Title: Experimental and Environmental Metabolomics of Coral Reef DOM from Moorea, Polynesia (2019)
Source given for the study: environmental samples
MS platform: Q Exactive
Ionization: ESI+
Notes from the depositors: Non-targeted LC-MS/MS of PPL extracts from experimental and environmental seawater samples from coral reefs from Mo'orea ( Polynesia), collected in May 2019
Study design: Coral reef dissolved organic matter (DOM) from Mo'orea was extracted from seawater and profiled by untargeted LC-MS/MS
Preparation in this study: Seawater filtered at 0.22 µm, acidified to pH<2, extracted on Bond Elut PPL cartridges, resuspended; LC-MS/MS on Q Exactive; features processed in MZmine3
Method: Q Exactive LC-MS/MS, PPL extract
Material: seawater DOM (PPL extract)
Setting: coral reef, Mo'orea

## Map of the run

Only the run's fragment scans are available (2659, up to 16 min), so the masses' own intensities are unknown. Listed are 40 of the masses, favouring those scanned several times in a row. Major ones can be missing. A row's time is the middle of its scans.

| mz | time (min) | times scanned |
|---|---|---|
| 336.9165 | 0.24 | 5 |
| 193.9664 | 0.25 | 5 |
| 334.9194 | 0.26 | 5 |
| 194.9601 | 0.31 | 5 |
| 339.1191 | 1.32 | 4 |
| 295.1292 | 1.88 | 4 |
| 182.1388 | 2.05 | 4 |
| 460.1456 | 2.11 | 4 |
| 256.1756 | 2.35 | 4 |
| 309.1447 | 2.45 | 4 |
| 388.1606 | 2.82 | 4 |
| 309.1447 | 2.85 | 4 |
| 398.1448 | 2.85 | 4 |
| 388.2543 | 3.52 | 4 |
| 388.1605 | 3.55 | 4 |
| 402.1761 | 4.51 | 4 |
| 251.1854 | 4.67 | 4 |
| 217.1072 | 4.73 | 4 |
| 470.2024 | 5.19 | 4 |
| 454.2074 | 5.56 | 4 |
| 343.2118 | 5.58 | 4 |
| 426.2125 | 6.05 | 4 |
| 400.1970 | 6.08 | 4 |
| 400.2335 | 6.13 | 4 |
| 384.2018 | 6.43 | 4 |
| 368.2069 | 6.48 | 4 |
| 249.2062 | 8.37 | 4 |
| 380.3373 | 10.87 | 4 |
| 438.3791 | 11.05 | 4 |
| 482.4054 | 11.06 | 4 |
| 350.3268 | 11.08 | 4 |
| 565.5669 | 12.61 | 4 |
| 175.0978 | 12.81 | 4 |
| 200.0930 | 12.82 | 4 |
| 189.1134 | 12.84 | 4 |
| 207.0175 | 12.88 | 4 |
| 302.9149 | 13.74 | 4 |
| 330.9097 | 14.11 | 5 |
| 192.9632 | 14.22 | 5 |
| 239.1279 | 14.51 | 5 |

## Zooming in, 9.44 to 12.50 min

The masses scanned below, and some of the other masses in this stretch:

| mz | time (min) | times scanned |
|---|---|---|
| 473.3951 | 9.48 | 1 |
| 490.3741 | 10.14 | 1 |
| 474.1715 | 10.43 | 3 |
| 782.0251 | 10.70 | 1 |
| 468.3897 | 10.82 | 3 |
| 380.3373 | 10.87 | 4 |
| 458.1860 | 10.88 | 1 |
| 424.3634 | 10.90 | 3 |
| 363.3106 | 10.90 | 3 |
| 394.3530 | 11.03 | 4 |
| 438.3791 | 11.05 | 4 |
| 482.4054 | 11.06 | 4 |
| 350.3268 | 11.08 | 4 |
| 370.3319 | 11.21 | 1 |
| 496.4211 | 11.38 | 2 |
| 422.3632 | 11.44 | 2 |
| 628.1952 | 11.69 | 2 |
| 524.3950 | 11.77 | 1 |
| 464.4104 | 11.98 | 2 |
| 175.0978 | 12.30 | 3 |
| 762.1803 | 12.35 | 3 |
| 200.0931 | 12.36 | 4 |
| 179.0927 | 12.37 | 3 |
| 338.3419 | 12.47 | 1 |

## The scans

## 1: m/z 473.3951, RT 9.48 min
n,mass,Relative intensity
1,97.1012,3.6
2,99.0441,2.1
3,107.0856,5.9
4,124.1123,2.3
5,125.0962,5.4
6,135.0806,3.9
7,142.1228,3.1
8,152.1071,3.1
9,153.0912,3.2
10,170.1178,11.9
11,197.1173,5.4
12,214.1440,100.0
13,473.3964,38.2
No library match. Candidate ion formulas, none certain: C26H53N2O5+, score 0.79. Under C26H53N2O5+: fragments: 214.1440 C11H20NO3+, 197.1173 C11H17O3+, 170.1178 C9H16NO2+, 125.0962 C8H13O+, 107.0856 C8H11+.

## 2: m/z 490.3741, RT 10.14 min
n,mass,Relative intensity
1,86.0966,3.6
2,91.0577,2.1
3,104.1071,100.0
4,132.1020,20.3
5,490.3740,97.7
The ion is C26H52NO7+.
Assigned peaks:
- 490.3740: precursor
- 132.1020: C6H14NO2+
- 104.1071: C5H14NO+

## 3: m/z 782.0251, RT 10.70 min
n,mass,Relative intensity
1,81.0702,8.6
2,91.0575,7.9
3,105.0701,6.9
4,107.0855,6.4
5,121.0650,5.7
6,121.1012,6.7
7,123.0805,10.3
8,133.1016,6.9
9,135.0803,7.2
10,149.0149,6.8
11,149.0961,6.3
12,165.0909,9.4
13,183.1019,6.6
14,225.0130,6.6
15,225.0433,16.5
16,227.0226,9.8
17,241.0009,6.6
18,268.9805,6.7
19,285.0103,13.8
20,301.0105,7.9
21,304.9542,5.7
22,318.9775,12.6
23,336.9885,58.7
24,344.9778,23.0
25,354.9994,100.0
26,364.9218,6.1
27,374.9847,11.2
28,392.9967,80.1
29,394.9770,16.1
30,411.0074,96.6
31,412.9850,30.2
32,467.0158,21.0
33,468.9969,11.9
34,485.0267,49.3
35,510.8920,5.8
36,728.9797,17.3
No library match. Formula: undetermined. Low-mass fragments fit 149.0961 C10H13O+, 135.0803 C9H11O+, 133.1016 C10H13+, 123.0805 C8H11O+, 121.1012 C9H13+, 121.0650 C8H9O+, 107.0855 C8H11+, 105.0701 C8H9+, 81.0702 C6H9+.

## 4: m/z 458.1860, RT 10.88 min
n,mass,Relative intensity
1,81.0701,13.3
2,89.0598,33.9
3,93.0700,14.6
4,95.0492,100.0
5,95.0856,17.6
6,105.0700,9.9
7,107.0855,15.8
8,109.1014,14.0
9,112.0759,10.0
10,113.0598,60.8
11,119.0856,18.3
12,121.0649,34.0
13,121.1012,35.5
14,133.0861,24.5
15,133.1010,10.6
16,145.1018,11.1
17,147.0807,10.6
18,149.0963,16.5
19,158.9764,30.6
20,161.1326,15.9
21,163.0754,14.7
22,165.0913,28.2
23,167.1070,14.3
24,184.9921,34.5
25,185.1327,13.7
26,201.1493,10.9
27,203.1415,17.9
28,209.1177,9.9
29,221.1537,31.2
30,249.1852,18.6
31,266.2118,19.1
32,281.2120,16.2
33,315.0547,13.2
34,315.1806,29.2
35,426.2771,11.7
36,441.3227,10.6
Tentative composition C23H34Cl2NO4+.
Assigned peaks:
- 315.0547: C15H17Cl2O3+
- 281.2120: C17H29O3+
- 266.2118: C16H28NO2+
- 249.1852: C16H25O2+
- 221.1537: C14H21O2+
- 209.1177: C12H17O3+
- 201.1493: C11H21O3+
- 185.1327: C14H17+
- 184.9921: C9H7Cl2+
- 167.1070: C10H15O2+
- 165.0913: C10H13O2+
- 163.0754: C10H11O2+
- 161.1326: C12H17+
- 158.9764: C7H5Cl2+
- 149.0963: C10H13O+
- 147.0807: C10H11O+
- 145.1018: C11H13+
- 133.1010: C10H13+
- 121.1012: C9H13+
- 121.0649: C8H9O+
- 119.0856: C9H11+
- 113.0598: C6H9O2+
- 112.0759: C6H10NO+
- 109.1014: C8H13+
- 107.0855: C8H11+
- 105.0700: C8H9+
- 95.0856: C7H11+
- 95.0492: C6H7O+
- 93.0700: C7H9+
- 81.0701: C6H9+

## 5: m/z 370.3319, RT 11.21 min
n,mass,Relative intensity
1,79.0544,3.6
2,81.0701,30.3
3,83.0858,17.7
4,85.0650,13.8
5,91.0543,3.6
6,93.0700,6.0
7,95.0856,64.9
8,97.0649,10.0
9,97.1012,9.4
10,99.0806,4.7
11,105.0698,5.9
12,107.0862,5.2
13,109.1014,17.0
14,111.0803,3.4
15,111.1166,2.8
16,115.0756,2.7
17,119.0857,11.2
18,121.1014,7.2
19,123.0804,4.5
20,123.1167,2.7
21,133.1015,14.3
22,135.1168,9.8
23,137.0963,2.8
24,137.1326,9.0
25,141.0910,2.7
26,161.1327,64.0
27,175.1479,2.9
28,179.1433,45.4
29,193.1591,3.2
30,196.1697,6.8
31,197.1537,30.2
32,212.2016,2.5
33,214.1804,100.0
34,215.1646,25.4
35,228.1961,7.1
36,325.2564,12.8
The ion is C22H44NO3+.
Assigned peaks:
- 228.1961: C13H26NO2+
- 215.1646: C12H23O3+
- 214.1804: C12H24NO2+
- 197.1537: C12H21O2+
- 196.1697: C12H22NO+
- 179.1433: C12H19O+
- 161.1327: C12H17+
- 137.1326: C10H17+
- 135.1168: C10H15+
- 133.1015: C10H13+
- 123.0804: C8H11O+
- 121.1014: C9H13+
- 119.0857: C9H11+
- 109.1014: C8H13+
- 107.0862: C8H11+
- 105.0698: C8H9+
- 99.0806: C6H11O+
- 97.1012: C7H13+
- 97.0649: C6H9O+
- 95.0856: C7H11+
- 93.0700: C7H9+
- 85.0650: C5H9O+
- 83.0858: C6H11+
- 81.0701: C6H9+

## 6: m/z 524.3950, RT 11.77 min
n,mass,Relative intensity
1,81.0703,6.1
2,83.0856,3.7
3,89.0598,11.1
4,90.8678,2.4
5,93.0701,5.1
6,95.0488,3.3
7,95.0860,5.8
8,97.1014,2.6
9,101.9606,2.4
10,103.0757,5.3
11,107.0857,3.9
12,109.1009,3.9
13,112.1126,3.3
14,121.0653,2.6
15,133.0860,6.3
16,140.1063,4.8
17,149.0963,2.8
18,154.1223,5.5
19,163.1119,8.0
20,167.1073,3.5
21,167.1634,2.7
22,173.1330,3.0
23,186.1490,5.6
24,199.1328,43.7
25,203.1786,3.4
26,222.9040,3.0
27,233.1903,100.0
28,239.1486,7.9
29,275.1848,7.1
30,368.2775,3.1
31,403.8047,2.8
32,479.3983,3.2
Tentative composition C30H54NO6+.
Assigned peaks:
- 275.1848: C14H27O5+
- 239.1486: C10H23O6+
- 233.1903: C16H25O+
- 199.1328: C11H19O3+
- 186.1490: C10H20NO2+
- 163.1119: C11H15O+
- 154.1223: C9H16NO+
- 103.0757: C5H11O2+
- 95.0860: C7H11+
- 93.0701: C7H9+
- 81.0703: C6H9+

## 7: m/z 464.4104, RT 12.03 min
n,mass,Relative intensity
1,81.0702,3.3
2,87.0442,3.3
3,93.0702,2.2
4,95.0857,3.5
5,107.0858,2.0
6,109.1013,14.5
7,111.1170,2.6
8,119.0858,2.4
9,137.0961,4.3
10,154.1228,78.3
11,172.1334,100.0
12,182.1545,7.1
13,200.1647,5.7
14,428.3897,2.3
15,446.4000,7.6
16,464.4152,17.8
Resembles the [M+H]+ spectrum of FA 20:1 amide of gamma-aminobutyric acid (m/z 396.3472); the precursor differs by +C5H8. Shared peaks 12, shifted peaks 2. Likely C29H53NO3, observed as [M+H]+. Treat the relationship as a lead only.
Assigned peaks:
- 464.4152: precursor
- 172.1334: C9H18NO2+
- 154.1228: C9H16NO+
- 111.1170: C8H15+
- 109.1013: C8H13+
- 107.0858: C8H11+
- 95.0857: C7H11+
- 93.0702: C7H9+
- 87.0442: C4H7O2+
- 81.0702: C6H9+

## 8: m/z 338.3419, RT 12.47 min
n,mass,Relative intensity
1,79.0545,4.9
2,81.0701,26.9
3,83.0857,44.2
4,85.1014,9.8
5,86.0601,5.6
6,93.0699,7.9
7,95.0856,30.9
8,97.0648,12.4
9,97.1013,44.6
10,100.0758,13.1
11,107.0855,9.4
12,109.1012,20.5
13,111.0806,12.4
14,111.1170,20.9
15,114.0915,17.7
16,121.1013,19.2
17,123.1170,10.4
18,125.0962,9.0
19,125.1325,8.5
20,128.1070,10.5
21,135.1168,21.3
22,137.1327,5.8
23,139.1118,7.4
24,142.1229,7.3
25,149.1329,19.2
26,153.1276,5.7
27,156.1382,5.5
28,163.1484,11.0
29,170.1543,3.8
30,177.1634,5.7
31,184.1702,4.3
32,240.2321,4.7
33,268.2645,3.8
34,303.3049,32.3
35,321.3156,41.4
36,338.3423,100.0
C22H43NO, seen as [M+H]+: FA 22:1 amide.
Assigned peaks:
- 338.3423: precursor
- 321.3156: C22H41O+ loss of NH3
- 303.3049: C22H39+ loss of H2O + NH3
- 268.2645: C17H34NO+ loss of C5H10
- 240.2321: C15H30NO+ loss of C7H14
- 184.1702: C11H22NO+
- 177.1634: C13H21+
- 170.1543: C10H20NO+
- 163.1484: C12H19+
- 156.1382: C9H18NO+
- 153.1276: C10H17O+
- 149.1329: C11H17+
- 142.1229: C8H16NO+
- 139.1118: C9H15O+
- 137.1327: C10H17+
- 135.1168: C10H15+
- 128.1070: C7H14NO+
- 125.1325: C9H17+
- 125.0962: C8H13O+
- 123.1170: C9H15+
- 121.1013: C9H13+
- 114.0915: C6H12NO+
- 111.1170: C8H15+
- 111.0806: C7H11O+
- 109.1012: C8H13+
- 107.0855: C8H11+
- 100.0758: C5H10NO+
- 97.1013: C7H13+
- 97.0648: C6H9O+
- 95.0856: C7H11+
- 93.0699: C7H9+
- 86.0601: C4H8NO+
- 85.1014: C6H13+
- 83.0857: C6H11+
- 81.0701: C6H9+

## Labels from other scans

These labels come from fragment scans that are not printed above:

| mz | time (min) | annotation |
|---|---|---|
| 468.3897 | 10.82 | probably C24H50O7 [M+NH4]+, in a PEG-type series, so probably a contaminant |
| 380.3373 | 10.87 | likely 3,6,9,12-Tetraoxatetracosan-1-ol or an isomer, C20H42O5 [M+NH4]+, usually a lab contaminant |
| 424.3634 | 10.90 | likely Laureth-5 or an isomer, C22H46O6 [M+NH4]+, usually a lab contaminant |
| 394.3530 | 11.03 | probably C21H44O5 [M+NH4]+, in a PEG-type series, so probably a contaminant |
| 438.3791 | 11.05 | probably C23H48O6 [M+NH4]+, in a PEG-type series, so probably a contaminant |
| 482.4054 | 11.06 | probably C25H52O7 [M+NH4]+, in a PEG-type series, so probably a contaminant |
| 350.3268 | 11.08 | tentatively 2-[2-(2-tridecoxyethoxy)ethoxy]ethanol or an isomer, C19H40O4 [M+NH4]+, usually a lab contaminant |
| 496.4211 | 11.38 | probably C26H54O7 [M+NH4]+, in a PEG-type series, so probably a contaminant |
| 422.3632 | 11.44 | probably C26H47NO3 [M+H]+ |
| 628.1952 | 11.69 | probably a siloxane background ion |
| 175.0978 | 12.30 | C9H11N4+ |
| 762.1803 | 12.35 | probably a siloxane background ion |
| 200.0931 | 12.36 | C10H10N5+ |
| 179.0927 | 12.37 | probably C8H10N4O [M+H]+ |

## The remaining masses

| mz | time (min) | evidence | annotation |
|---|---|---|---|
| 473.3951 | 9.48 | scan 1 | not assigned |
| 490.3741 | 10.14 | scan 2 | C26H52NO7+ |
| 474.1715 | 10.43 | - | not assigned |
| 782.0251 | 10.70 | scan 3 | not assigned |
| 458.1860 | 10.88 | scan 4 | tentatively C23H34Cl2NO4+ |
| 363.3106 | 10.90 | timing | probably [M+H]+ of the molecule that gives 380.3373 (likely 3,6,9,12-Tetraoxatetracosan-1-ol or an isomer), usually a lab contaminant |
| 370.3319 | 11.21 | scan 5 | C22H44NO3+ |
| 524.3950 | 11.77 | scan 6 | tentatively C30H54NO6+ |
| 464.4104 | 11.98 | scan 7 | probably C29H53NO3 [M+H]+ |
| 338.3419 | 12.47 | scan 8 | putatively FA 22:1 amide, C22H43NO [M+H]+, usually a lab contaminant |

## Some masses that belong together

- At 10.87 min, 2 masses probably come from one molecule, likely 3,6,9,12-Tetraoxatetracosan-1-ol or an isomer (C20H42O5), usually a lab contaminant: 380.3373 [M+NH4]+ and 363.3106 [M+H]+.